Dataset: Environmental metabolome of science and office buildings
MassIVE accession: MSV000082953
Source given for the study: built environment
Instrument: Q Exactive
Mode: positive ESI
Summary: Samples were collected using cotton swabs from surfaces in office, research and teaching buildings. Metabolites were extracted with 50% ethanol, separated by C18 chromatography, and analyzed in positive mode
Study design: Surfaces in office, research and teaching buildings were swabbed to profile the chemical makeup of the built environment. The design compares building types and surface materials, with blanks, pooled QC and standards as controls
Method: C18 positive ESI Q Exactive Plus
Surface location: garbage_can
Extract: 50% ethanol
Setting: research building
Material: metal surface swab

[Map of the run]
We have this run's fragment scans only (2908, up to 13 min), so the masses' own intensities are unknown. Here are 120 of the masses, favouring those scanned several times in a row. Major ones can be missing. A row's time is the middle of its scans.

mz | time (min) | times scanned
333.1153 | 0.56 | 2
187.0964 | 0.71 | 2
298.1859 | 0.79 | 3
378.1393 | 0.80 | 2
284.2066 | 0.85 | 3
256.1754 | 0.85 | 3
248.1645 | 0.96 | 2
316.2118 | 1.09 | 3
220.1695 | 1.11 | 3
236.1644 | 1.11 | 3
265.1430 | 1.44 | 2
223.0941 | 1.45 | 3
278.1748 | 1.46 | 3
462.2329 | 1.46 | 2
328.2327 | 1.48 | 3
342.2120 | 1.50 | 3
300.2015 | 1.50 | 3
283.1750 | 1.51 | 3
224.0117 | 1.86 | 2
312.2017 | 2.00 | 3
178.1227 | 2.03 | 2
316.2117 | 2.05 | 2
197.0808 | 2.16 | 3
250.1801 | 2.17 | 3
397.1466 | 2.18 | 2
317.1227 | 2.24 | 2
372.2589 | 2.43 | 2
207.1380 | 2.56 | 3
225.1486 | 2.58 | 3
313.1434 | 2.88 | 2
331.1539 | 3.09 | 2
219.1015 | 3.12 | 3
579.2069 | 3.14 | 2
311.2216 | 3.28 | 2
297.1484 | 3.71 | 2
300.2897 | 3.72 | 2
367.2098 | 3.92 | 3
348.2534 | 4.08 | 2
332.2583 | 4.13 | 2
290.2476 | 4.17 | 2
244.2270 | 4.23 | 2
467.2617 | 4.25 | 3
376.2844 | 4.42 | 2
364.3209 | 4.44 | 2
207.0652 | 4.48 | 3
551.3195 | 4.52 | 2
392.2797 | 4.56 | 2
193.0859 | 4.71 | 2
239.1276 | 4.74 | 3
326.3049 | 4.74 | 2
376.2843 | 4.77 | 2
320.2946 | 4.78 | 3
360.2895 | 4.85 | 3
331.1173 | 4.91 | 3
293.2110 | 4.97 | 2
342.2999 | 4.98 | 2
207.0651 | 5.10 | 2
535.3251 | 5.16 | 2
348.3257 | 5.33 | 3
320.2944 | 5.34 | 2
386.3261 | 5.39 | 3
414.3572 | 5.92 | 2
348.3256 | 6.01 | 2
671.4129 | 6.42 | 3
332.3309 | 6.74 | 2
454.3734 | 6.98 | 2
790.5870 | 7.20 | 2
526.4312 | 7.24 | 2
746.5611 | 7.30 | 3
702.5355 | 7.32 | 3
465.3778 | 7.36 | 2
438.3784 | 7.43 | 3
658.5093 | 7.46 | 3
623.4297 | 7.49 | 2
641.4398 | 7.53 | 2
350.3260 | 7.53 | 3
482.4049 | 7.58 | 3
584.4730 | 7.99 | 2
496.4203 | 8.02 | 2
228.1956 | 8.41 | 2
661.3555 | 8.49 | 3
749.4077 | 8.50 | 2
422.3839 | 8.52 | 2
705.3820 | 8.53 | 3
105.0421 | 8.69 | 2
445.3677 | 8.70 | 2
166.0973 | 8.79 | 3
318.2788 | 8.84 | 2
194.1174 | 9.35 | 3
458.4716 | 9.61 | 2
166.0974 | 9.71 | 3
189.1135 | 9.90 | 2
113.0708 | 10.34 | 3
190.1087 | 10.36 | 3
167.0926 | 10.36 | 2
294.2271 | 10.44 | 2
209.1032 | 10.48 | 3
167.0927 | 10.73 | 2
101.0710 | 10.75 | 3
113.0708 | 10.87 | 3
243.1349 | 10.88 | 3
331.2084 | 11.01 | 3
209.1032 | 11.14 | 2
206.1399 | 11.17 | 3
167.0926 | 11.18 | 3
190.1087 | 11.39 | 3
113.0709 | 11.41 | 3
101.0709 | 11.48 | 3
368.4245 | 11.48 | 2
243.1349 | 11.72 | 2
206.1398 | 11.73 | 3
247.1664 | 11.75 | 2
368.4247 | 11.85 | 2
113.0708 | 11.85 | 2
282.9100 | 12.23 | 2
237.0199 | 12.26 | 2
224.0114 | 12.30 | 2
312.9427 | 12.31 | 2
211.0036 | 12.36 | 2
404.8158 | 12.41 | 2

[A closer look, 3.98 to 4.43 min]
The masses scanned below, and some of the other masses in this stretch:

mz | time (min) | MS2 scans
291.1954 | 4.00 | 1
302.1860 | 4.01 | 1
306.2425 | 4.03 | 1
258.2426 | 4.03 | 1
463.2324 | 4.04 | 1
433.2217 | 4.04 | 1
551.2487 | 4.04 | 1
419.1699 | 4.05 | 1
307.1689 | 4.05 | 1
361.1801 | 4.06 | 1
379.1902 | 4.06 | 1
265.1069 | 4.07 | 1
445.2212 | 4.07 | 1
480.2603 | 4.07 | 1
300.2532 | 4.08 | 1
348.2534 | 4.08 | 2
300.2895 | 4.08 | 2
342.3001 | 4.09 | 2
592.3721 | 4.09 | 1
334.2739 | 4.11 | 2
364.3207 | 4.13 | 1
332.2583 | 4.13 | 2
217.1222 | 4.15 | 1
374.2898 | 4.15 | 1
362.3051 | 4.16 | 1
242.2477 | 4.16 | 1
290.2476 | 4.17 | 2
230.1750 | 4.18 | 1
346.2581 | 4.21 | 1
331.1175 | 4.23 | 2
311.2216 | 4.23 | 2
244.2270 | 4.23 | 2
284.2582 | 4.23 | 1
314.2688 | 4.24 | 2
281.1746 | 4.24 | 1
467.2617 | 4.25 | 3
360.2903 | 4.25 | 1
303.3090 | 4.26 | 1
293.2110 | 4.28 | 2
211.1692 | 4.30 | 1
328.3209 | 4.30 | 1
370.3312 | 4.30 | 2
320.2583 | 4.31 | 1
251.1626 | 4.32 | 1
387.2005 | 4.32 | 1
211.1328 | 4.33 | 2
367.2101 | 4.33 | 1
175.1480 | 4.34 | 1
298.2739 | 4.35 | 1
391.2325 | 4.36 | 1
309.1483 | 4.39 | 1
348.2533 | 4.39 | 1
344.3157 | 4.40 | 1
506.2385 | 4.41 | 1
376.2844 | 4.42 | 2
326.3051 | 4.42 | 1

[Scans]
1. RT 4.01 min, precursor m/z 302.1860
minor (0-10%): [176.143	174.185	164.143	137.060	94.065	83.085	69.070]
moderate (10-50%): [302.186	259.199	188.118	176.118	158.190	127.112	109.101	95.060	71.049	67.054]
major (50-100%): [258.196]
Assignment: C17H24N3O2+ fits the precursor's mass; [M+H]+ of C17H23N3O2. Structure not assigned.
Peak formulas, by exact mass:
- 302.186 = precursor
- 258.196 = C16H24N3+ loss of CO2
- 188.118 = C11H14N3+
- 176.143 = C12H18N+
- 176.118 = C10H14N3+
- 164.143 = C11H18N+
- 137.060 = C8H9O2+
- 127.112 = C8H15O+
- 109.101 = C8H13+
- 95.060 = C5H7N2+
- 94.065 = C6H8N+
- 71.049 = C4H7O+
- 69.070 = C5H9+
- 67.054 = C5H7+

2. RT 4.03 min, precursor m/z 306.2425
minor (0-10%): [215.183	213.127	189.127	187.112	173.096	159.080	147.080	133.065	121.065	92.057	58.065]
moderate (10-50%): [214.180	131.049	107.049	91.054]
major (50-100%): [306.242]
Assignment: Likely formula C19H32NO2 ([M]+, ion C19H32NO2+). Estimated probability 0.93.
Peak formulas, by exact mass:
- 306.242 = precursor
- 214.180 = C12H24NO2+ loss of C7H8
- 189.127 = C13H17O+
- 159.080 = C11H11O+
- 147.080 = C10H11O+
- 133.065 = C9H9O+
- 131.049 = C9H7O+
- 107.049 = C7H7O+
- 91.054 = C7H7+
- 58.065 = C3H8N+
Structure candidates for C19H32NO2 [M]+, most likely first:
- C[N+](C)(CCCCCCCCCC(=O)O)Cc1ccccc1 (in silico) 14%
- not listed 86%

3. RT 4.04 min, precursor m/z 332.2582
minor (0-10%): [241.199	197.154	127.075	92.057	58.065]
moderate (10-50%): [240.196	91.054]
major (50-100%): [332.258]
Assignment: Composition C21H34NO2+; not identified further. Estimated probability 1.00. Likely class: Benzene and substituted derivatives.
Peak formulas, by exact mass:
- 332.258 = precursor
- 240.196 = C14H26NO2+ loss of C7H8
- 197.154 = C12H21O2+
- 127.075 = C7H11O2+
- 91.054 = C7H7+
- 58.065 = C3H8N+

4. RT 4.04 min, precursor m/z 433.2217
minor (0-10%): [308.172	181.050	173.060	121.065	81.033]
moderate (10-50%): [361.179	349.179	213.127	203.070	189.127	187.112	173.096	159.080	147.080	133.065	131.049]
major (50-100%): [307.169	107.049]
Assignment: Level 3: related to the [M+H]+ ion of 2-[1,7-bis(4-hydroxyphenyl)heptan-3-yloxy]-6-(hydroxymethyl)oxane-3,4,5-triol, OCC1OC(OC(CCCCc2ccc(O)cc2)CCc2ccc(O)cc2)C(O)C(O)C1O, with -CH2O (-30.0106 Da). Ion C24H33O7+, neutral C24H32O7. Treat the relationship as a lead only.
Peak formulas, by exact mass:
- 349.179 = C23H25O3+
- 307.169 = C21H23O2+
- 213.127 = C15H17O+
- 203.070 = C12H11O3+
- 189.127 = C13H17O+
- 187.112 = C13H15O+
- 173.096 = C12H13O+
- 173.060 = C11H9O2+
- 159.080 = C11H11O+
- 147.080 = C10H11O+
- 133.065 = C9H9O+
- 131.049 = C9H7O+
- 121.065 = C8H9O+
- 107.049 = C7H7O+

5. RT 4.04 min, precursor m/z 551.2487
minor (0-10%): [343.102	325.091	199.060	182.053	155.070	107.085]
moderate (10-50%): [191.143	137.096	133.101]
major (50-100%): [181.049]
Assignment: Likely formula C28H38O11 ([M+H]+, ion C28H39O11+). Estimated probability 0.97.
Peak formulas, by exact mass:
- 343.102 = C15H19O9+
- 325.091 = C15H17O8+
- 199.060 = C9H11O5+
- 191.143 = C13H19O+
- 181.049 = C9H9O4+
- 137.096 = C9H13O+
- 133.101 = C10H13+
Structure candidates for C28H38O11 [M+H]+, most likely first:
- COc1cc(C(=O)OCC2OC(OC(C)C=CC3C(C)=CC(=O)CC3(C)C)C(O)C(O)C2O)cc(OC)c1O (in silico) 22%
- not listed 78%

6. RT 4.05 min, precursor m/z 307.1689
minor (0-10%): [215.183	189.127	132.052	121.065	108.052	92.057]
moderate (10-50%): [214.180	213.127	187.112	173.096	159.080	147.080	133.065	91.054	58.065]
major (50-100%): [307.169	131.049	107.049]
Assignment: Composition C21H23O2+; not identified further. A better scan would help confirm this. Estimated probability 0.95.
Peak formulas, by exact mass:
- 307.169 = precursor
- 213.127 = C15H17O+ loss of C6H6O
- 189.127 = C13H17O+
- 187.112 = C13H15O+
- 173.096 = C12H13O+
- 159.080 = C11H11O+
- 147.080 = C10H11O+
- 133.065 = C9H9O+
- 131.049 = C9H7O+
- 121.065 = C8H9O+
- 107.049 = C7H7O+
- 91.054 = C7H7+

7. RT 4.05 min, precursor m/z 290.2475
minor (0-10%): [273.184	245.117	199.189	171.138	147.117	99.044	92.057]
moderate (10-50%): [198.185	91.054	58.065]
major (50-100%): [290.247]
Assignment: Likely formula C19H32NO ([M]+, ion C19H32NO+). Estimated probability 0.90.
Peak formulas, by exact mass:
- 290.247 = precursor
- 198.185 = C12H24NO+ loss of C7H8
- 91.054 = C7H7+
- 58.065 = C3H8N+
Structure candidates for C19H32NO [M]+, most likely first:
- CC(=O)CCCCCCCC[N+](C)(C)Cc1ccccc1 (in silico) 20%
- not listed 80%

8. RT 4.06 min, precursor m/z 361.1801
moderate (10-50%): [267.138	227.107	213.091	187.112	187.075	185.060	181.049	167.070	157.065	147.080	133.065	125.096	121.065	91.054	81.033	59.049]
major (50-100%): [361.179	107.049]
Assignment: Composition C24H25O3+; not identified further. Another ion of the same compound would help confirm this. Estimated probability 0.94.
Peak formulas, by exact mass:
- 361.179 = precursor
- 267.138 = C18H19O2+ loss of C6H6O
- 227.107 = C15H15O2+
- 213.091 = C14H13O2+
- 187.112 = C13H15O+
- 187.075 = C12H11O2+
- 185.060 = C12H9O2+
- 167.070 = C9H11O3+
- 157.065 = C11H9O+
- 147.080 = C10H11O+
- 133.065 = C9H9O+
- 125.096 = C8H13O+
- 121.065 = C8H9O+
- 107.049 = C7H7O+
- 91.054 = C7H7+
- 81.033 = C5H5O+
- 59.049 = C3H7O+

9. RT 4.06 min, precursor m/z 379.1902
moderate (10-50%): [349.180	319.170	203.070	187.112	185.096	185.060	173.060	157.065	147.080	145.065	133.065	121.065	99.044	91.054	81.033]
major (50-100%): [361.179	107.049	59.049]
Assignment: Composition C24H27O4+; not identified further. Estimated probability 0.99.
Peak formulas, by exact mass:
- 361.179 = C24H25O3+ loss of H2O
- 349.180 = C23H25O3+ loss of CH2O
- 319.170 = C22H23O2+ loss of C2H4O2
- 203.070 = C12H11O3+
- 187.112 = C13H15O+
- 185.096 = C13H13O+
- 185.060 = C12H9O2+
- 173.060 = C11H9O2+
- 157.065 = C11H9O+
- 147.080 = C10H11O+
- 145.065 = C10H9O+
- 133.065 = C9H9O+
- 121.065 = C8H9O+
- 107.049 = C7H7O+
- 99.044 = C5H7O2+
- 91.054 = C7H7+
- 81.033 = C5H5O+
- 59.049 = C3H7O+

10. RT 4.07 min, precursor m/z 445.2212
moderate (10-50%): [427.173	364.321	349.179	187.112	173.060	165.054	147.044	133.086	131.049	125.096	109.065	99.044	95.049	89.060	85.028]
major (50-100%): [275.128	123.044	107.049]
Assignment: Composition C25H33O7+; not identified further. Estimated probability 0.99.
Peak formulas, by exact mass:
- 349.179 = C23H25O3+
- 275.128 = C16H19O4+
- 187.112 = C13H15O+
- 173.060 = C11H9O2+
- 165.054 = C9H9O3+
- 147.044 = C9H7O2+
- 131.049 = C9H7O+
- 125.096 = C8H13O+
- 123.044 = C7H7O2+
- 109.065 = C7H9O+
- 107.049 = C7H7O+
- 99.044 = C5H7O2+
- 95.049 = C6H7O+
- 85.028 = C4H5O2+

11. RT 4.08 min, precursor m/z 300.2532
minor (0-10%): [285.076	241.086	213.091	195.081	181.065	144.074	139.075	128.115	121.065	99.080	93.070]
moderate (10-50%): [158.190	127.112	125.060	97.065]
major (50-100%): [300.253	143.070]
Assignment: Likely formula C17H33NO3 ([M+H]+, ion C17H34NO3+). Estimated probability 0.83.
Peak formulas, by exact mass:
- 300.253 = precursor
- 158.190 = C10H24N+
- 143.070 = C7H11O3+
- 139.075 = C8H11O2+
- 127.112 = C8H15O+
- 125.060 = C7H9O2+
- 121.065 = C8H9O+
- 99.080 = C6H11O+
- 97.065 = C6H9O+
- 93.070 = C7H9+
Structure candidates for C17H33NO3 [M+H]+, most likely first:
- 7-(decylamino)-7-oxoheptanoic acid, CCCCCCCCCCNC(=O)CCCCCC(=O)O 38%
- not listed 62%

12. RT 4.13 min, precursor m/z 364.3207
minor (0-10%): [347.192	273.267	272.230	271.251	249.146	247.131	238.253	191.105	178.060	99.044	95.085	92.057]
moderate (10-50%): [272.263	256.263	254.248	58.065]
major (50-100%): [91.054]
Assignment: Fragments with one fitting formula: 91.054 C7H7+, 58.065 C3H8N+. Possible markers: 91.054 (benzyl or tropylium).

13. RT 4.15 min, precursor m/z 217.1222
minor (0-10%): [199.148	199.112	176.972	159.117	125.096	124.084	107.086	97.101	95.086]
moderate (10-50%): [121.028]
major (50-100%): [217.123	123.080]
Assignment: Composition C14H17O2+; not identified further. Estimated probability 1.00.
Peak formulas, by exact mass:
- 217.123 = precursor
- 159.117 = C12H15+ loss of C2H2O2
- 123.080 = C8H11O+ loss of C6H6O
- 121.028 = C7H5O2+ loss of C7H12
- 97.101 = C7H13+
- 95.086 = C7H11+

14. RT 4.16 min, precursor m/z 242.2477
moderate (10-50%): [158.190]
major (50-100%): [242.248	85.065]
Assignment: Likely formula C15H31NO ([M+H]+, ion C15H32NO+). Estimated probability 0.83.
Peak formulas, by exact mass:
- 242.248 = precursor
- 158.190 = C10H24N+ loss of C5H8O
- 85.065 = C5H9O+

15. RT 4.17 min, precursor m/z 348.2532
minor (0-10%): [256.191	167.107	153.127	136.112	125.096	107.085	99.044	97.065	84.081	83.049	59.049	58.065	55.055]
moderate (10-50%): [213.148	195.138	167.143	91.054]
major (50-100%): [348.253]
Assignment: Composition C21H34NO3+; not identified further. Estimated probability 0.99.
Peak formulas, by exact mass:
- 348.253 = precursor
- 256.191 = C14H26NO3+ loss of C7H8
- 213.148 = C12H21O3+
- 195.138 = C12H19O2+
- 167.143 = C11H19O+
- 167.107 = C10H15O2+
- 153.127 = C10H17O+
- 136.112 = C9H14N+
- 125.096 = C8H13O+
- 107.085 = C8H11+
- 99.044 = C5H7O2+
- 97.065 = C6H9O+
- 91.054 = C7H7+
- 84.081 = C5H10N+
- 83.049 = C5H7O+
- 59.049 = C3H7O+
- 58.065 = C3H8N+
- 55.055 = C4H7+

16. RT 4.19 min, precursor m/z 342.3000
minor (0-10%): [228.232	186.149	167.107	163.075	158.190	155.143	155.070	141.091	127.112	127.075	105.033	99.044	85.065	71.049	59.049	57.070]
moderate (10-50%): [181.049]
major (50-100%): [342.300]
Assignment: Tentative composition C20H40NO3+. The call may need more than this one scan.

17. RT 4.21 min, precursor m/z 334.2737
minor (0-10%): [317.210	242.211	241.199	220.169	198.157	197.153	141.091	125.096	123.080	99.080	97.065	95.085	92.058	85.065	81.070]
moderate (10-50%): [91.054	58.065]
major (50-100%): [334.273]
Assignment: Tentative composition C21H36NO2+. Estimated probability 0.87.
Peak formulas, by exact mass:
- 334.273 = precursor
- 242.211 = C14H28NO2+ loss of C7H8
- 220.169 = C14H22NO+
- 197.153 = C12H21O2+
- 141.091 = C8H13O2+
- 125.096 = C8H13O+
- 123.080 = C8H11O+
- 99.080 = C6H11O+
- 97.065 = C6H9O+
- 95.085 = C7H11+
- 91.054 = C7H7+
- 85.065 = C5H9O+
- 81.070 = C6H9+
- 58.065 = C3H8N+

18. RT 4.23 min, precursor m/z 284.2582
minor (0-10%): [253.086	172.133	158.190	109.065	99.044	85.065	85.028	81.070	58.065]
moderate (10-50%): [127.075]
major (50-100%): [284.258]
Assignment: Composition C17H34NO2+; not identified further. Estimated probability 0.96.
Peak formulas, by exact mass:
- 284.258 = precursor
- 172.133 = C9H18NO2+
- 158.190 = C10H24N+
- 127.075 = C7H11O2+
- 109.065 = C7H9O+
- 99.044 = C5H7O2+
- 85.065 = C5H9O+
- 85.028 = C4H5O2+
- 81.070 = C6H9+
- 58.065 = C3H8N+

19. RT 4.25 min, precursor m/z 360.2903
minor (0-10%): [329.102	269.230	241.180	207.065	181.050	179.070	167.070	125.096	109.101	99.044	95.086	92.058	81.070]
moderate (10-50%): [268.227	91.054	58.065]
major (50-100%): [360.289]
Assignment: Composition C23H38NO2+; not identified further. Estimated probability 1.00. Likely class: Benzene and substituted derivatives.
Peak formulas, by exact mass:
- 360.289 = precursor
- 268.227 = C16H30NO2+ loss of C7H8
- 95.086 = C7H11+
- 91.054 = C7H7+
- 58.065 = C3H8N+

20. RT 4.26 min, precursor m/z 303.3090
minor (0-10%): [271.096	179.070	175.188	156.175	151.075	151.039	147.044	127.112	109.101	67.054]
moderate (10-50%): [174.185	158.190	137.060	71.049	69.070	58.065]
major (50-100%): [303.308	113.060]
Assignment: Fragments with one fitting formula: 71.049 C4H7O+, 69.070 C5H9+, 67.054 C5H7+, 58.065 C3H8N+.

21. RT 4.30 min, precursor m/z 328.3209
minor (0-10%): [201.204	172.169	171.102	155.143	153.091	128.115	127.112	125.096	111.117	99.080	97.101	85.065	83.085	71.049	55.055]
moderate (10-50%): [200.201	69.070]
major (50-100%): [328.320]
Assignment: Tentative composition C20H42NO2+. The call may need more than this one scan. Estimated probability 0.52.
Peak formulas, by exact mass:
- 328.320 = precursor
- 200.201 = C12H26NO+
- 172.169 = C10H22NO+
- 155.143 = C10H19O+
- 127.112 = C8H15O+
- 125.096 = C8H13O+
- 111.117 = C8H15+
- 99.080 = C6H11O+
- 97.101 = C7H13+
- 85.065 = C5H9O+
- 83.085 = C6H11+
- 71.049 = C4H7O+
- 69.070 = C5H9+
- 55.055 = C4H7+

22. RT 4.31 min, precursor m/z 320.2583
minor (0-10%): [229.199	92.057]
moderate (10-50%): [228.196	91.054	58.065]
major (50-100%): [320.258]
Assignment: Likely formula C20H34NO2 ([M]+, ion C20H34NO2+). Estimated probability 0.94. Likely class: Benzene and substituted derivatives.
Peak formulas, by exact mass:
- 320.258 = precursor
- 228.196 = C13H26NO2+ loss of C7H8
- 91.054 = C7H7+
- 58.065 = C3H8N+
Structure candidates for C20H34NO2 [M]+, most likely first:
- C[N+](C)(CCCCCCCCCCC(=O)O)Cc1ccccc1 (in silico) 17%
- not listed 83%

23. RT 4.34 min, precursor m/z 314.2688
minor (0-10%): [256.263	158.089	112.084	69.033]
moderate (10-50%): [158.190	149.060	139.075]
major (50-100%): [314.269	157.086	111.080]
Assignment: Composition C18H36NO3+; not identified further. Estimated probability 0.99.
Peak formulas, by exact mass:
- 314.269 = precursor
- 158.190 = C10H24N+
- 157.086 = C8H13O3+
- 139.075 = C8H11O2+
- 111.080 = C7H11O+

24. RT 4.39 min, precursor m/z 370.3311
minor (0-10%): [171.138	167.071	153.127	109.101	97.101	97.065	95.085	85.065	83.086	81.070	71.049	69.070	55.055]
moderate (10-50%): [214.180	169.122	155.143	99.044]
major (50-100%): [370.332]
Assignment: Tentative composition C22H44NO3+. Estimated probability 0.77.
Peak formulas, by exact mass:
- 370.332 = precursor
- 214.180 = C12H24NO2+
- 171.138 = C10H19O2+
- 169.122 = C10H17O2+
- 155.143 = C10H19O+
- 153.127 = C10H17O+
- 109.101 = C8H13+
- 99.044 = C5H7O2+
- 97.101 = C7H13+
- 97.065 = C6H9O+
- 95.085 = C7H11+
- 85.065 = C5H9O+
- 83.086 = C6H11+
- 81.070 = C6H9+
- 71.049 = C4H7O+
- 69.070 = C5H9+
- 55.055 = C4H7+

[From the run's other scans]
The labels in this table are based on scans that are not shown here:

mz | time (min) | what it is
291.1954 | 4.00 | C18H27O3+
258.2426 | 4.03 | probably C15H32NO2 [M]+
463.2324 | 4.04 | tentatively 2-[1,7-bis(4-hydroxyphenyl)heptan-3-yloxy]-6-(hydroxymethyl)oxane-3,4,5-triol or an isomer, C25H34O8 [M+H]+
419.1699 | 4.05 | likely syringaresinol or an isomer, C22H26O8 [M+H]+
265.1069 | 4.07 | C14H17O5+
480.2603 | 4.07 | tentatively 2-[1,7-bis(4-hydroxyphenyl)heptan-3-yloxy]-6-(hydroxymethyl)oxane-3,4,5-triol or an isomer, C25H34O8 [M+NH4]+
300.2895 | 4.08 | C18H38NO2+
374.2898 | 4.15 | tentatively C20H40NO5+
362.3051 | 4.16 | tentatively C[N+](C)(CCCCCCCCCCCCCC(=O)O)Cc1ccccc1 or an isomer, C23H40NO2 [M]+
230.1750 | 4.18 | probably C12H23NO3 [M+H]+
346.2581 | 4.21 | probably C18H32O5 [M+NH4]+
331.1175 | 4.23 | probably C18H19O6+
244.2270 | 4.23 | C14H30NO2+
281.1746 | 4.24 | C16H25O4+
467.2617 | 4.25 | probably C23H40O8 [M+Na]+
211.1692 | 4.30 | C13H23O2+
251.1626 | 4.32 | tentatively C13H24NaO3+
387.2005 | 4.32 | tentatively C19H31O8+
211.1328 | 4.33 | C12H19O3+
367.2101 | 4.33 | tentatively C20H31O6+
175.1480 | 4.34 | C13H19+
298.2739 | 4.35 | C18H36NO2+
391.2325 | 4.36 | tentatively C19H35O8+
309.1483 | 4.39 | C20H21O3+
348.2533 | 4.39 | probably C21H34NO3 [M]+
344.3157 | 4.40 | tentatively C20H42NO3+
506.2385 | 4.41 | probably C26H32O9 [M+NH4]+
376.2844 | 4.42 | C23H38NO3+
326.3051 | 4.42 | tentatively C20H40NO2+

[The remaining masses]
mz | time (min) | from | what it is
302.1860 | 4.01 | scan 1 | probably C17H23N3O2 [M+H]+
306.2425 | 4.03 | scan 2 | probably C19H32NO2 [M]+
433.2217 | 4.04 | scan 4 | probably C24H32O7 [M+H]+
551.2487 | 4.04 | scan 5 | probably C28H38O11 [M+H]+
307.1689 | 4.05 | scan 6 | probably C21H23O2+
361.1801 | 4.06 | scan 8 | probably C24H25O3+
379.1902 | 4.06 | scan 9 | C24H27O4+
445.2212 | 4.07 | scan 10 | C25H33O7+
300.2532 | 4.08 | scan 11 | probably C17H33NO3 [M+H]+
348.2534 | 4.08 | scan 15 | C21H34NO3+
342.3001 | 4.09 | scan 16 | tentatively C20H40NO3+
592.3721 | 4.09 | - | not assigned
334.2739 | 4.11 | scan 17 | tentatively C21H36NO2+
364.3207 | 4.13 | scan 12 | not assigned
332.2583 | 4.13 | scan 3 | C21H34NO2+
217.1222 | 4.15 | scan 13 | C14H17O2+
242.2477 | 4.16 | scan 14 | probably C15H31NO [M+H]+
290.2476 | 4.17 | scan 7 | probably C19H32NO [M]+
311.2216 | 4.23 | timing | probably [M+H-H2O]+ of the molecule that gives 346.2581 (C18H32O5)
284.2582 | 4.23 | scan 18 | C17H34NO2+
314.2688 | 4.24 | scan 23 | C18H36NO3+
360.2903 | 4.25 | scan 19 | C23H38NO2+
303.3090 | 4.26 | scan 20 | not assigned
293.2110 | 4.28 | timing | probably [M+H-2H2O]+ of the molecule that gives 346.2581 (C18H32O5)
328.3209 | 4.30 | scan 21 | tentatively C20H42NO2+
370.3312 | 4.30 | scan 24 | tentatively C22H44NO3+
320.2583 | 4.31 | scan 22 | probably C20H34NO2 [M]+

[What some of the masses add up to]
- At 4.21 min, 3 masses probably come from one molecule, C18H32O5: 346.2581 [M+NH4]+, 311.2216 [M+H-H2O]+ and 293.2110 [M+H-2H2O]+.